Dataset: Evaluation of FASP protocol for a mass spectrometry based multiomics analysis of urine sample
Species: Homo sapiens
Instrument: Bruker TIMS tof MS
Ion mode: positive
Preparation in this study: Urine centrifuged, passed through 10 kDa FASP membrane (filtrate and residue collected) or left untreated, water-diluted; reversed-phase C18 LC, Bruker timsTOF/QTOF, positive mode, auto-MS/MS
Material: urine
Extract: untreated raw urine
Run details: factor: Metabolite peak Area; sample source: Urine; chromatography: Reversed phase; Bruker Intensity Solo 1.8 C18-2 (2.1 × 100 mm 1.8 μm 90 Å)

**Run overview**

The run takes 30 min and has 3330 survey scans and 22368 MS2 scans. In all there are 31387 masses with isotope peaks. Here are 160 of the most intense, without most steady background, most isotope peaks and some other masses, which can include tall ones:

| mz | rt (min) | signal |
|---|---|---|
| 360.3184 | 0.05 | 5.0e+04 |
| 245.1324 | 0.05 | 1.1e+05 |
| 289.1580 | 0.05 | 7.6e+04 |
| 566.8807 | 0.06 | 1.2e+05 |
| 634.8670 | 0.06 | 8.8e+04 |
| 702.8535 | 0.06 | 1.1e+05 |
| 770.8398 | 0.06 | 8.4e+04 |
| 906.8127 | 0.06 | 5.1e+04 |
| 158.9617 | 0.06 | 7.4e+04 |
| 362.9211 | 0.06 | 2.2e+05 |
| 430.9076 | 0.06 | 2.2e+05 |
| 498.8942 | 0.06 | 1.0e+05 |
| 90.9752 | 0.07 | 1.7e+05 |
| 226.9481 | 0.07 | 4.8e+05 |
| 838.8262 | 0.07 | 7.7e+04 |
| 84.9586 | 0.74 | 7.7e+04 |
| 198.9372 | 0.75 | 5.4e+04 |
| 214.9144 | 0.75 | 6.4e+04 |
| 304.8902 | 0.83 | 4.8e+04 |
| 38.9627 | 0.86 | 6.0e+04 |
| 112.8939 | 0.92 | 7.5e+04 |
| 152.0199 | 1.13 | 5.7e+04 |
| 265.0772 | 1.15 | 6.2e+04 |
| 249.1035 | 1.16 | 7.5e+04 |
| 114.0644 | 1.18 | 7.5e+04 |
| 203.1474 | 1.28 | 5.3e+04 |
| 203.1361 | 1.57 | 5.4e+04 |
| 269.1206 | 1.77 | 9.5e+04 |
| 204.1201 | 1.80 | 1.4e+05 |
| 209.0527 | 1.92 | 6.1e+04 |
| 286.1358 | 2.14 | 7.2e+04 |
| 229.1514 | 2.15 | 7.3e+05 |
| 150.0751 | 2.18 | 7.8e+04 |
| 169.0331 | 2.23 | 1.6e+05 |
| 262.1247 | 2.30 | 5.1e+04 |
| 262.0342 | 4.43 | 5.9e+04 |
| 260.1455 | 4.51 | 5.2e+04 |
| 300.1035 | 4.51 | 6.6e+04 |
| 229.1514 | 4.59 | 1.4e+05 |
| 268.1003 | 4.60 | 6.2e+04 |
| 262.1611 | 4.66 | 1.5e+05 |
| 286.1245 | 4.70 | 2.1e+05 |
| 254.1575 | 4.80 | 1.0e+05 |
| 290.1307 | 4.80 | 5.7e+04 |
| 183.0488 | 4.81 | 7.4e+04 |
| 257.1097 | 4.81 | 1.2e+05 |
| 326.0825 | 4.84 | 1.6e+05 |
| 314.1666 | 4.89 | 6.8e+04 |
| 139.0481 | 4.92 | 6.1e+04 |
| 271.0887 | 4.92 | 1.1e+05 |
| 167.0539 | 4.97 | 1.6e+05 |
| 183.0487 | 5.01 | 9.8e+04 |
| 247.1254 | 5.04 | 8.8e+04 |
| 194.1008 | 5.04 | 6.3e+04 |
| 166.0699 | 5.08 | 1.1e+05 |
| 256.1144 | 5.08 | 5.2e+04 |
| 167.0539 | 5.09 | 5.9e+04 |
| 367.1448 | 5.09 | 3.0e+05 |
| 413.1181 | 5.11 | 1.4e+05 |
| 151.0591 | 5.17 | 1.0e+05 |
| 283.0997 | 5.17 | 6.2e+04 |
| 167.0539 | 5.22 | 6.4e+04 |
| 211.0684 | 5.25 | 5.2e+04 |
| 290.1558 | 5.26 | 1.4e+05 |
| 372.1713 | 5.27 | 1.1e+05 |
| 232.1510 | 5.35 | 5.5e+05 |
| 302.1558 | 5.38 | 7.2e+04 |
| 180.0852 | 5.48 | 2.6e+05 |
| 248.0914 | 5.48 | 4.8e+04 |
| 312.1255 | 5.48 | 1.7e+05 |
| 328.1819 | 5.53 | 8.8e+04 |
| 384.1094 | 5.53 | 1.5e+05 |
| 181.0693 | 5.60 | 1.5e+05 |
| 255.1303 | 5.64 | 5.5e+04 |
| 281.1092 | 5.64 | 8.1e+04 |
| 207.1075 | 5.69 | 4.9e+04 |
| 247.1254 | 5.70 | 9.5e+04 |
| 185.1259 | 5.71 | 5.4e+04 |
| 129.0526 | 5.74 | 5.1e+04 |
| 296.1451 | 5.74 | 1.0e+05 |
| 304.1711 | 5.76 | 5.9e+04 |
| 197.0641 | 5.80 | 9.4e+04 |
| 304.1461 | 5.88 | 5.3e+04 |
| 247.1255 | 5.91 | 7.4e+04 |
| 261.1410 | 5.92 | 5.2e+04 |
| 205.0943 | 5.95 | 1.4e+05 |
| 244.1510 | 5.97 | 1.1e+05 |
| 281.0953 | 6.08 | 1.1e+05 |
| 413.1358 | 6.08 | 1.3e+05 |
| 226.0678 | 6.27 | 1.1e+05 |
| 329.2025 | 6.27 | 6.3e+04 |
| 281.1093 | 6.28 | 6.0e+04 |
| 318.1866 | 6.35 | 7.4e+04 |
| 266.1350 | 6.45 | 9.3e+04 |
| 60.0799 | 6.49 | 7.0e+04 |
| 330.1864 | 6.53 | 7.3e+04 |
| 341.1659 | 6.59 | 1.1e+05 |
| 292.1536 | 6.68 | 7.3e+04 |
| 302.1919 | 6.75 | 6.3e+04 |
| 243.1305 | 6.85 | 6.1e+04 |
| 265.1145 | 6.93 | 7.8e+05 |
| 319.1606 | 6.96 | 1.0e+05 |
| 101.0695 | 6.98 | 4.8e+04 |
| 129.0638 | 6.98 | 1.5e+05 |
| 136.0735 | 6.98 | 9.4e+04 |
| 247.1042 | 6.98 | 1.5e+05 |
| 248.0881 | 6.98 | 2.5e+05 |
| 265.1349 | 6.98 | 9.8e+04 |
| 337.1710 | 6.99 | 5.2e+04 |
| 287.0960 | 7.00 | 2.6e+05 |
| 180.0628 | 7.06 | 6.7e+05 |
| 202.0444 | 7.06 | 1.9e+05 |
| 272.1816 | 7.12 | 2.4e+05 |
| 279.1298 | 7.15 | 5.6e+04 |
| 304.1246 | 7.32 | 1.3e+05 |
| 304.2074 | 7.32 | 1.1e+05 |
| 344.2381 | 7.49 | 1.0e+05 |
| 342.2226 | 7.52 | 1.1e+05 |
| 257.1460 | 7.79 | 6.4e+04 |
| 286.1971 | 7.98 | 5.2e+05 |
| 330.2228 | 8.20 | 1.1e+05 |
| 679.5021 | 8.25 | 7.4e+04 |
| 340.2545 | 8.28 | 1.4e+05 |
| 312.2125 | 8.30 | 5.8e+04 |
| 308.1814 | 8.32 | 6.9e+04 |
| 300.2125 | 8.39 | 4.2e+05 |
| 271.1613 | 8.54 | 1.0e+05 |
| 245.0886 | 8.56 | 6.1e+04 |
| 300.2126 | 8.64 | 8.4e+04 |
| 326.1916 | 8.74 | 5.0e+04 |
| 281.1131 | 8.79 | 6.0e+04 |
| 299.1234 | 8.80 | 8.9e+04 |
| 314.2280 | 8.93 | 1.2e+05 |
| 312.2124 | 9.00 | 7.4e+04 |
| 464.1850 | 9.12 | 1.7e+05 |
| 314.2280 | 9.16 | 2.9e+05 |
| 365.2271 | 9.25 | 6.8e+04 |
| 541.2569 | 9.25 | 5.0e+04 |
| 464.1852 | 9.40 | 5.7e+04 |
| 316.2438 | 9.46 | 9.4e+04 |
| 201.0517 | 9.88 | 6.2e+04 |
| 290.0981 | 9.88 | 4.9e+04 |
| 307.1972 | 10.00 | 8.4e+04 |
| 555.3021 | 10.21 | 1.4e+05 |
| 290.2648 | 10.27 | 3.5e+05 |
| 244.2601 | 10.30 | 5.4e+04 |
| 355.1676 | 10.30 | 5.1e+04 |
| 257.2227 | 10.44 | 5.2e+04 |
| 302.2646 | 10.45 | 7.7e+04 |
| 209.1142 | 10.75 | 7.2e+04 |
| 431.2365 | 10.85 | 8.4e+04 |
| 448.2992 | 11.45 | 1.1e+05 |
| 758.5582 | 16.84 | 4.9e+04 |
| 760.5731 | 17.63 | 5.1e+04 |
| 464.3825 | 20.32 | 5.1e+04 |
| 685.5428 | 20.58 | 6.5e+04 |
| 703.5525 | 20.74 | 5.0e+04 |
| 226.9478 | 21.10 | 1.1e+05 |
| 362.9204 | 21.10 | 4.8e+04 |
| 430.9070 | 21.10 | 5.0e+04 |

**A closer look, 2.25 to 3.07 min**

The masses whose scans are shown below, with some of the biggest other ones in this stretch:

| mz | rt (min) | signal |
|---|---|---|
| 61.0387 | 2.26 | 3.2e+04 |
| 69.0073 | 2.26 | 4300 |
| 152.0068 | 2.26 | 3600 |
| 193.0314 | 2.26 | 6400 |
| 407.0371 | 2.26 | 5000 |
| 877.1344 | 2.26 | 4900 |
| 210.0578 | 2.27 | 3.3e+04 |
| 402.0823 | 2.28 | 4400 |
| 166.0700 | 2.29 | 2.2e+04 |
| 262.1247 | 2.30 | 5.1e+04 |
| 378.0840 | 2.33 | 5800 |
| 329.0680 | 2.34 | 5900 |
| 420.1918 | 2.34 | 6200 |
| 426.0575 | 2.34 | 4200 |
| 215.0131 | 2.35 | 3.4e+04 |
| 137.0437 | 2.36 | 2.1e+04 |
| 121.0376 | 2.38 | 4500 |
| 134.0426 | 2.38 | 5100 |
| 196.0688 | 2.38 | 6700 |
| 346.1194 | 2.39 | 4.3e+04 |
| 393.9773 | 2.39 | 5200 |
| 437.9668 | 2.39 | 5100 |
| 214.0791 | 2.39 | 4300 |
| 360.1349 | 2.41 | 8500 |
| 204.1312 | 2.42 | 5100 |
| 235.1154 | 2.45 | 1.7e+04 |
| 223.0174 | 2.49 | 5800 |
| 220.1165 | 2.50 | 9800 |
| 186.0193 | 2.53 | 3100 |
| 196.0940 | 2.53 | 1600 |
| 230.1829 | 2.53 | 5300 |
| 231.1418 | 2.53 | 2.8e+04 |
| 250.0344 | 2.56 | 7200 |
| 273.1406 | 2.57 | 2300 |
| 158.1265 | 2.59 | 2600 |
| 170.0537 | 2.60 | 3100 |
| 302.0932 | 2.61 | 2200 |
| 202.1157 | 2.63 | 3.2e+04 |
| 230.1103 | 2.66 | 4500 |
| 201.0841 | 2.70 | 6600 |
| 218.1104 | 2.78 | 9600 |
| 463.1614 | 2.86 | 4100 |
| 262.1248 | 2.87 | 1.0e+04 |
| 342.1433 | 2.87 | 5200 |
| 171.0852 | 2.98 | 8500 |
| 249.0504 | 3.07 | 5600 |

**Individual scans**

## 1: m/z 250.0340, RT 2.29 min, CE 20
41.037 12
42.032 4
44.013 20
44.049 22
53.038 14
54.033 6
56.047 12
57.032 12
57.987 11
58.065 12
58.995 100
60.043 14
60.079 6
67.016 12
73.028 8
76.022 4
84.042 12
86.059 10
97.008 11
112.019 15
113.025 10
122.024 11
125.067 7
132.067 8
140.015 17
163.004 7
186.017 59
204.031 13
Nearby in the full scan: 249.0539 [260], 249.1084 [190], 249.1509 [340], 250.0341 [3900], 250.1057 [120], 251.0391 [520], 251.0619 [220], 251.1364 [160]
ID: Ion formula probably C8H12NO6S+. This scan alone may not settle the call.
Annotated peaks: 41.037: C3H5+ | 44.013: CH2NO+ | 44.049: C2H6N+ | 53.038: C4H5+ | 54.033: C3H4N+ | 56.047: C3H6N+ | 57.032: C3H5O+ | 58.065: C3H8N+ | 58.995: C2H3S+ | 60.043: C2H6NO+ | 67.016: C4H3O+ | 73.028: C3H5O2+ | 76.022: C2H6NS+ | 84.042: C4H6NO+ | 86.059: C4H8NO+ | 122.024: C6H4NO2+ | 140.015: C6H6NOS+ | 163.004: C5H7O4S+ | 204.031: C7H10NO4S+

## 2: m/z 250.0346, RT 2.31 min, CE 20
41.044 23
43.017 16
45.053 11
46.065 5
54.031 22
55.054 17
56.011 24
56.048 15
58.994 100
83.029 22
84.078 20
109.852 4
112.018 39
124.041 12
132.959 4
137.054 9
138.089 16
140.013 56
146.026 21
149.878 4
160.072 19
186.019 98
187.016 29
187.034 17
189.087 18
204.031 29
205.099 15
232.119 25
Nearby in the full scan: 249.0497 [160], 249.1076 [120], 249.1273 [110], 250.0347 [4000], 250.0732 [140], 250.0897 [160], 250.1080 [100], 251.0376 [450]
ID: Ion formula probably C8H12NO6S+. This scan alone may not settle the call.
Annotated peaks: 43.017: C2H3O+ | 46.065: C2H8N+ | 55.054: C4H7+ | 56.011: C2H2NO+ | 56.048: C3H6N+ | 58.994: C2H3S+ | 146.026: C5H8NO2S+ | 204.031: C7H10NO4S+

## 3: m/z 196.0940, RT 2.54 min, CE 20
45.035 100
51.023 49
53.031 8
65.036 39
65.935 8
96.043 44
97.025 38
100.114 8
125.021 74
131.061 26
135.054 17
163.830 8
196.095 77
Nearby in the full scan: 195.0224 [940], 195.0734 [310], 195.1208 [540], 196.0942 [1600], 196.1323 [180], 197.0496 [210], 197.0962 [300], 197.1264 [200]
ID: Ion formula probably C10H14NO3+. This scan alone may not settle the call.
Annotated peaks: 45.035: C2H5O+ | 51.023: C4H3+ | 96.043: C5H6NO+ | 125.021: C6H5O3+ | 196.095: C10H14NO3+ (precursor)

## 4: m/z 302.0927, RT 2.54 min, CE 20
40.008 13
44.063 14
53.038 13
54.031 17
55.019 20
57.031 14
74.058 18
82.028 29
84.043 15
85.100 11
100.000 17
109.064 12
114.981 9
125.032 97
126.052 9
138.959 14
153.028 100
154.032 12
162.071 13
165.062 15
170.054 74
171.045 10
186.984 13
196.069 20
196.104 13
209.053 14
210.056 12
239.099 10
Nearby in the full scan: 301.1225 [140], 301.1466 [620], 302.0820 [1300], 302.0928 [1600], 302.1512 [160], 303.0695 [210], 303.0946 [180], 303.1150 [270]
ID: Ion formula probably C11H16N3O7+. This scan alone may not settle the call. The spectrum may be mixed.
Annotated peaks: 53.038: C4H5+ | 55.019: C3H3O+ | 74.058: C3H8NO+ | 82.028: C4H4NO+ | 84.043: C4H6NO+ | 85.100: C6H13+ | 109.064: C7H9O+ | 153.028: C6H5N2O3+ | 170.054: C6H8N3O3+ | 196.069: C8H10N3O3+ | 209.053: C9H9N2O4+
Ranked candidates for C11H15N3O7 [M+H]+: 5-Carbamoylmethyl uridine, NC(=O)Cc1cn(C2OC(CO)C(O)C2O)c(=O)[nH]c1=O (0.21) | Nc1nc(=O)n(C2OC(CO)C(O)C2O)cc1C(=O)CO (0.06) | not listed (0.73)

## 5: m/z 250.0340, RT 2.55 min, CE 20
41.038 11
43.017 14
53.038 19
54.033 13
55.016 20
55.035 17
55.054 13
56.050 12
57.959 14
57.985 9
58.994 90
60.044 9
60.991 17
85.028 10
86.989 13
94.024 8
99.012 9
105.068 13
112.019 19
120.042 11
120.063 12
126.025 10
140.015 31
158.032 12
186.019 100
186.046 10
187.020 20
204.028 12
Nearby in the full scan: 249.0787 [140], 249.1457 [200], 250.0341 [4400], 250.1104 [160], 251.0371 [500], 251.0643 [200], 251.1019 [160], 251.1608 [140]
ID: Ion formula probably C8H12NO6S+. Likely class: Carboxylic acids and derivatives. This scan alone may not settle the call.
Annotated peaks: 41.038: C3H5+ | 43.017: C2H3O+ | 53.038: C4H5+ | 54.033: C3H4N+ | 55.016: C3H3O+ | 55.054: C4H7+ | 56.050: C3H6N+ | 58.994: C2H3S+ | 60.044: C2H6NO+ | 60.991: CHO3+ | 85.028: C4H5O2+ | 86.989: C3H3OS+ | 105.068: C8H9+ | 140.015: C6H6NOS+ | 186.019: C7H8NO3S+

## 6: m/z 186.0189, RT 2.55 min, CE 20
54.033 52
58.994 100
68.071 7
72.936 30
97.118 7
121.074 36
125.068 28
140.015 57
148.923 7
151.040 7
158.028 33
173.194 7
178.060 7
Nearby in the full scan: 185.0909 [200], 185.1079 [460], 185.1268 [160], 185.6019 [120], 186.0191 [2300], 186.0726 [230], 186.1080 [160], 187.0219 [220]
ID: This mass peaks at the same time as that of scan 2, which has this ion among its fragments, so it may be a piece formed before the scan. Without that clue: Ion formula probably C7H8NO3S+. Possibly formed in the source.
Annotated peaks: 54.033: C3H4N+ | 58.994: C2H3S+ | 140.015: C6H6NOS+

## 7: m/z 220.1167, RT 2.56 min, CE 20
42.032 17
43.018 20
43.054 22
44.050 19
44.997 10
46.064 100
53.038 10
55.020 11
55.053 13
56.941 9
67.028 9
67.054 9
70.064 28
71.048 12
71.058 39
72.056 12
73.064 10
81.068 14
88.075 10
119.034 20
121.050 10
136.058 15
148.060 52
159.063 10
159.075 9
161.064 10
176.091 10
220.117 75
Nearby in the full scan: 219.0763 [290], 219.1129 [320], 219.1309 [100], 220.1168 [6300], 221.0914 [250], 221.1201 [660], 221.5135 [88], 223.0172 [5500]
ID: Ion formula probably C9H18NO5+. This scan alone may not settle the call.
Annotated peaks: 43.018: C2H3O+ | 43.054: C3H7+ | 44.050: C2H6N+ | 44.997: CHO2+ | 46.064: C2H8N+ | 53.038: C4H5+ | 55.053: C4H7+ | 67.054: C5H7+ | 70.064: C4H8N+ | 71.048: C4H7O+ | 73.064: C4H9O+ | 81.068: C6H9+ | 88.075: C4H10NO+ | 119.034: C4H7O4+ | 121.050: C4H9O4+ | 136.058: C4H10NO4+ | 148.060: C5H10NO4+ | 159.063: C7H11O4+ | 176.091: C7H14NO4+ | 220.117: C9H18NO5+ (precursor)

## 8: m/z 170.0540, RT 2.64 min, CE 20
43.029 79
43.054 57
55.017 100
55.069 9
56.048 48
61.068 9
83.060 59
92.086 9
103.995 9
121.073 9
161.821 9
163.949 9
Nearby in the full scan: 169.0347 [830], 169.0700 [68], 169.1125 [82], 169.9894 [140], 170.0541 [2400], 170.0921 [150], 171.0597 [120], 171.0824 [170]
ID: Candidate ion formulas, none certain: C6H8N3O3+ 0.66. Top candidate: [M+H]+ of C6H7N3O3. Under C6H8N3O3+: assigned product ions: 83.060 C4H7N2+, 56.048 C3H6N+, 55.017 C3H3O+, 43.054 C3H7+. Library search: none.

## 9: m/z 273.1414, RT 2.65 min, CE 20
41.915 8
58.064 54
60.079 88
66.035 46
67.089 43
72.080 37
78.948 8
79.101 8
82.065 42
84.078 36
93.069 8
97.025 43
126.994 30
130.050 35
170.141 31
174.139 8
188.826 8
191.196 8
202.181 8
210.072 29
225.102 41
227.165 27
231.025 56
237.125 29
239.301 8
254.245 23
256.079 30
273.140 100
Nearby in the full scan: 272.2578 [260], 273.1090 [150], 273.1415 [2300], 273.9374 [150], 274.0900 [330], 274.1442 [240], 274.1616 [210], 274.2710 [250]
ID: Small ions: 72.080 C4H10N+, 66.035 C4H4N+, 60.079 C3H10N+, 58.064 C3H8N+. No formula scored well. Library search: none.

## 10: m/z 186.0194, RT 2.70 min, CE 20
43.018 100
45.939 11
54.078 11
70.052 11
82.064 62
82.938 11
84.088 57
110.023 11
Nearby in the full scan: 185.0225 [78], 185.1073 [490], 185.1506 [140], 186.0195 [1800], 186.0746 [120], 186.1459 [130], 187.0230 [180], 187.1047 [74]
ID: This mass peaks at the same time as that of scan 2, whose fragments include this mass, so it may be a piece formed before the scan. Going by this scan only: Ion formula probably C7H8NO3S+. Possibly formed in the source.
Annotated peaks: 43.018: C2H3O+ | 82.064: C5H8N+ | 110.023: C5H4NO2+

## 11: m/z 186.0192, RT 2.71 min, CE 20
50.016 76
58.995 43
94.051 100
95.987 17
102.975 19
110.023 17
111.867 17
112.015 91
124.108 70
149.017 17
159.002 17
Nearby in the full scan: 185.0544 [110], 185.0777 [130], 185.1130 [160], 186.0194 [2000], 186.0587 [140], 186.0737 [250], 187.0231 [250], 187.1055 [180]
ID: This mass peaks at the same time as that of scan 2, whose fragments include this mass, so it may be a piece formed before the scan. From this scan alone: Ion formula probably C7H8NO3S+. Possibly formed in the source.
Annotated peaks: 58.995: C2H3S+ | 110.023: C5H4NO2+

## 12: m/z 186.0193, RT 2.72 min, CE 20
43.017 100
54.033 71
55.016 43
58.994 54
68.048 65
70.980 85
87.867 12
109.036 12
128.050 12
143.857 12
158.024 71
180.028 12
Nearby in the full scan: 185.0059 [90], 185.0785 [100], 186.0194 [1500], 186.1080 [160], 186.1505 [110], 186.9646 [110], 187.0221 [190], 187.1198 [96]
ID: This mass peaks at the same time as that of scan 2, whose fragments include this mass, so it may be a piece broken off in the ion source. Without that clue: Ion formula probably C7H8NO3S+. Possibly formed in the source.
Annotated peaks: 43.017: C2H3O+ | 54.033: C3H4N+ | 58.994: C2H3S+ | 68.048: C4H6N+

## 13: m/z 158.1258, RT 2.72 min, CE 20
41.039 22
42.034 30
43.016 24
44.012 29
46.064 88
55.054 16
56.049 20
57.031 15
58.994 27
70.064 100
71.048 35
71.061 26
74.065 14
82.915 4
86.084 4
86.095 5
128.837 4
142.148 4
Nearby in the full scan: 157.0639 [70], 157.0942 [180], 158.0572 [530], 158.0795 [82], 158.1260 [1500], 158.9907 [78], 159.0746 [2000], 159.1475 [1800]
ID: Ion formula probably C7H16N3O+. This scan alone may not settle the call.
Annotated peaks: 41.039: C3H5+ | 42.034: C2H4N+ | 44.012: CH2NO+ | 46.064: C2H8N+ | 55.054: C4H7+ | 56.049: C3H6N+ | 70.064: C4H8N+ | 71.061: C3H7N2+ | 86.095: C5H12N+

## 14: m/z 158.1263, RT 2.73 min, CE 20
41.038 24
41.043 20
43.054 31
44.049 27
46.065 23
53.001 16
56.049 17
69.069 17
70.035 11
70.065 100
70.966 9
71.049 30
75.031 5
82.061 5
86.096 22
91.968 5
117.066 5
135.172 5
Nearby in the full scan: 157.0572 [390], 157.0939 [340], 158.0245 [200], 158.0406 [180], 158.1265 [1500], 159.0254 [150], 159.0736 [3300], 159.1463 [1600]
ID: The ion is C7H16N3O+. This scan alone may not settle the call.
Annotated peaks: 41.038: C3H5+ | 43.054: C3H7+ | 44.049: C2H6N+ | 46.065: C2H8N+ | 53.001: C3HO+ | 56.049: C3H6N+ | 69.069: C5H9+ | 70.065: C4H8N+ | 71.049: C4H7O+ | 86.096: C5H12N+

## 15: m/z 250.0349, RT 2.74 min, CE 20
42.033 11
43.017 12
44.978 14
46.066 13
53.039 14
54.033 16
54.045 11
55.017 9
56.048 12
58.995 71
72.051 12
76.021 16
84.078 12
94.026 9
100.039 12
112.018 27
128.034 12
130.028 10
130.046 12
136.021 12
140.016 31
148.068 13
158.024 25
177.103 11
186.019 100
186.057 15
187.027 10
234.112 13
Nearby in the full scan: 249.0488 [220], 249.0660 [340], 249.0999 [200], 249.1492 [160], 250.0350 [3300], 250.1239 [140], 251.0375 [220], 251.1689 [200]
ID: Ion formula probably C8H12NO6S+. This scan alone may not settle the call.
Annotated peaks: 42.033: C2H4N+ | 43.017: C2H3O+ | 44.978: CHS+ | 46.066: C2H8N+ | 53.039: C4H5+ | 54.033: C3H4N+ | 55.017: C3H3O+ | 56.048: C3H6N+ | 58.995: C2H3S+ | 76.021: C2H6NS+ | 100.039: C4H6NO2+ | 128.034: C5H6NO3+ | 136.021: C7H6NS+ | 140.016: C6H6NOS+ | 186.019: C7H8NO3S+

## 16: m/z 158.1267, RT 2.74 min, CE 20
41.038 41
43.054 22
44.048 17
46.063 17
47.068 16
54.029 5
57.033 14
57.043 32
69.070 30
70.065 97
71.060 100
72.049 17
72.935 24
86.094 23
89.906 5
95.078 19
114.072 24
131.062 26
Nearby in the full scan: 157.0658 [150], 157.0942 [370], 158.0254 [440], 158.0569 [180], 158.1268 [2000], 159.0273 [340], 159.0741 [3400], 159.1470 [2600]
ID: The ion is C7H16N3O+. This scan alone may not settle the call.
Annotated peaks: 41.038: C3H5+ | 43.054: C3H7+ | 44.048: C2H6N+ | 46.063: C2H8N+ | 57.033: C3H5O+ | 57.043: C2H5N2+ | 69.070: C5H9+ | 70.065: C4H8N+ | 71.060: C3H7N2+

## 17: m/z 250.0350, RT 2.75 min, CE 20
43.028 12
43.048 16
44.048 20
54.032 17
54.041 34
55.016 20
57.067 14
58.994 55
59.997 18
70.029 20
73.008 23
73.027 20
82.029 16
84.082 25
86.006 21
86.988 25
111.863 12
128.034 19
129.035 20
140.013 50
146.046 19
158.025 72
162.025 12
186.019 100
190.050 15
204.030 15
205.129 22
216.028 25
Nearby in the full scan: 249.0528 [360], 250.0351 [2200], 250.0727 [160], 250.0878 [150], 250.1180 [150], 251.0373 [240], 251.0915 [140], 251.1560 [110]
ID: Ion formula probably C8H12NO6S+. This scan alone may not settle the call.
Annotated peaks: 44.048: C2H6N+ | 54.032: C3H4N+ | 58.994: C2H3S+ | 70.029: C3H4NO+ | 73.027: C3H5O2+ | 82.029: C4H4NO+ | 86.006: C3H4NS+ | 86.988: C3H3OS+ | 128.034: C5H6NO3+ | 129.035: C6H9OS+ | 146.046: C5H8NO4+ | 158.025: C6H8NO2S+ | 204.030: C7H10NO4S+

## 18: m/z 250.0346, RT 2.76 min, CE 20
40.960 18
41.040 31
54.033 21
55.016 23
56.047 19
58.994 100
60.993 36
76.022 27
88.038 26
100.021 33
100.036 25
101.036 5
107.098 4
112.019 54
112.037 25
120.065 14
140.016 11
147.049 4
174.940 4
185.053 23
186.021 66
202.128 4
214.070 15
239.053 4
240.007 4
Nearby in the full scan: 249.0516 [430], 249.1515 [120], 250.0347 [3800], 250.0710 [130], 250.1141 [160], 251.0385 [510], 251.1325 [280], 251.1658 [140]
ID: Ion formula probably C8H12NO6S+. This scan alone may not settle the call.
Annotated peaks: 41.040: C3H5+ | 54.033: C3H4N+ | 55.016: C3H3O+ | 56.047: C3H6N+ | 58.994: C2H3S+ | 60.993: CHO3+ | 76.022: C2H6NS+ | 88.038: C3H6NO2+ | 100.021: C4H6NS+ | 112.037: C5H6NO2+ | 120.065: C4H10NO3+ | 140.016: C6H6NOS+ | 186.021: C7H8NO3S+

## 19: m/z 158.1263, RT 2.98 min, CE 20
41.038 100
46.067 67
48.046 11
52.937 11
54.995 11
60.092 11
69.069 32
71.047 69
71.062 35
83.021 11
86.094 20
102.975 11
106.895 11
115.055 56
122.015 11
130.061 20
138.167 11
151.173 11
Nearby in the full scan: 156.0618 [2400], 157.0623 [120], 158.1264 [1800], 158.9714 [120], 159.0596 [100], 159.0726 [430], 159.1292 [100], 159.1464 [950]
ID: The ion is C7H16N3O+. This scan alone may not settle the call.
Annotated peaks: 41.038: C3H5+ | 46.067: C2H8N+ | 48.046: CH6NO+ | 69.069: C5H9+

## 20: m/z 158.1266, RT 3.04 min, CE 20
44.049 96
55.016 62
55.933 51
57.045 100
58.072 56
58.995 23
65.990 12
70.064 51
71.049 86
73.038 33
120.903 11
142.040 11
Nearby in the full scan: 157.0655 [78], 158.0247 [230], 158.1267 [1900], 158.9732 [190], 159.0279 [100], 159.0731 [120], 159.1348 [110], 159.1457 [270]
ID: Ion formula probably C7H16N3O+. This scan alone may not settle the call.
Annotated peaks: 44.049: C2H6N+ | 57.045: C2H5N2+ | 70.064: C4H8N+ | 71.049: C4H7O+ | 73.038: C2H5N2O+

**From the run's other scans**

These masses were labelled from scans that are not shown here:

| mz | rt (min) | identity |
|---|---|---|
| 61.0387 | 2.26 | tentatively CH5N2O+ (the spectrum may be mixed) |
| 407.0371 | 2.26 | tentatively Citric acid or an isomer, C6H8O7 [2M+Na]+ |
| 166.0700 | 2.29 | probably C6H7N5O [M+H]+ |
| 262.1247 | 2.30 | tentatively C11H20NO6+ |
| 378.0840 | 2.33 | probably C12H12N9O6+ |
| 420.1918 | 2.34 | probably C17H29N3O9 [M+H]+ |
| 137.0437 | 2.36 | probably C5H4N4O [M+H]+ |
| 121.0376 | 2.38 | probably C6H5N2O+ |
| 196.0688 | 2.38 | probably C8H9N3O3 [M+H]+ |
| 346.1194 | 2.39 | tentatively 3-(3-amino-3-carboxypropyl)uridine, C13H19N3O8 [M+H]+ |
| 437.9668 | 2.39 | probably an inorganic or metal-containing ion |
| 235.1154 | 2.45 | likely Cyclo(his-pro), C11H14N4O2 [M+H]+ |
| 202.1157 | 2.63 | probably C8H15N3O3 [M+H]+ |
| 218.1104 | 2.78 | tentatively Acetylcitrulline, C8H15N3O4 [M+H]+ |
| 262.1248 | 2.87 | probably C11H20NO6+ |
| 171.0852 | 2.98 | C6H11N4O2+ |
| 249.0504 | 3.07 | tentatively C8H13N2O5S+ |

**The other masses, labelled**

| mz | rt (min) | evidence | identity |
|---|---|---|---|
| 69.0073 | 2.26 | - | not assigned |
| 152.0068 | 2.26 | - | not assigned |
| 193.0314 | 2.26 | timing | probably [M+H]+ of the molecule that gives 407.0371 (tentatively Citric acid or an isomer) |
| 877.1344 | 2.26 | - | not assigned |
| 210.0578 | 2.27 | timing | probably [M+NH4]+ of the molecule that gives 407.0371 (tentatively Citric acid or an isomer) |
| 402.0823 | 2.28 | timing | probably [2M+NH4]+ of the molecule that gives 407.0371 (tentatively Citric acid or an isomer) |
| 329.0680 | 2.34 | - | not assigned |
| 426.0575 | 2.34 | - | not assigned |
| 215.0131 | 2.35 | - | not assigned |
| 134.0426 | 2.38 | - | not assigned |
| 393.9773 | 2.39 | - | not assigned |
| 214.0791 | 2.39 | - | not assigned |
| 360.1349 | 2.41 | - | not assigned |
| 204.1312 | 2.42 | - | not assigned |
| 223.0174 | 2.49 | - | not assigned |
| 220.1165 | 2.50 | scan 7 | tentatively C9H18NO5+ |
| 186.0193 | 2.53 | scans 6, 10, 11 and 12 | tentatively C7H8NO3S+ |
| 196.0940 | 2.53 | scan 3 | tentatively C10H14NO3+ |
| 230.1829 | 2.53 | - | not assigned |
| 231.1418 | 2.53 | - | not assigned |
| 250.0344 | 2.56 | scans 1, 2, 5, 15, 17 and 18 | tentatively C8H12NO6S+ |
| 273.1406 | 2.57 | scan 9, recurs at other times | not assigned (perhaps background, or a peak's tail) |
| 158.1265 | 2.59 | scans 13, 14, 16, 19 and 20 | tentatively C7H16N3O+ |
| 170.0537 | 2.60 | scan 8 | not assigned |
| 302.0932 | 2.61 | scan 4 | tentatively C11H16N3O7+ (the spectrum may be mixed) |
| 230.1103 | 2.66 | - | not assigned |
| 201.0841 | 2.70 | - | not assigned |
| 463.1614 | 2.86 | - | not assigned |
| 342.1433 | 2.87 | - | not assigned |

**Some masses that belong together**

- At 2.26 min, 4 masses probably come from one molecule, tentatively Citric acid or an isomer (C6H8O7): 407.0371 [2M+Na]+, 193.0314 [M+H]+, 210.0578 [M+NH4]+ and 402.0823 [2M+NH4]+.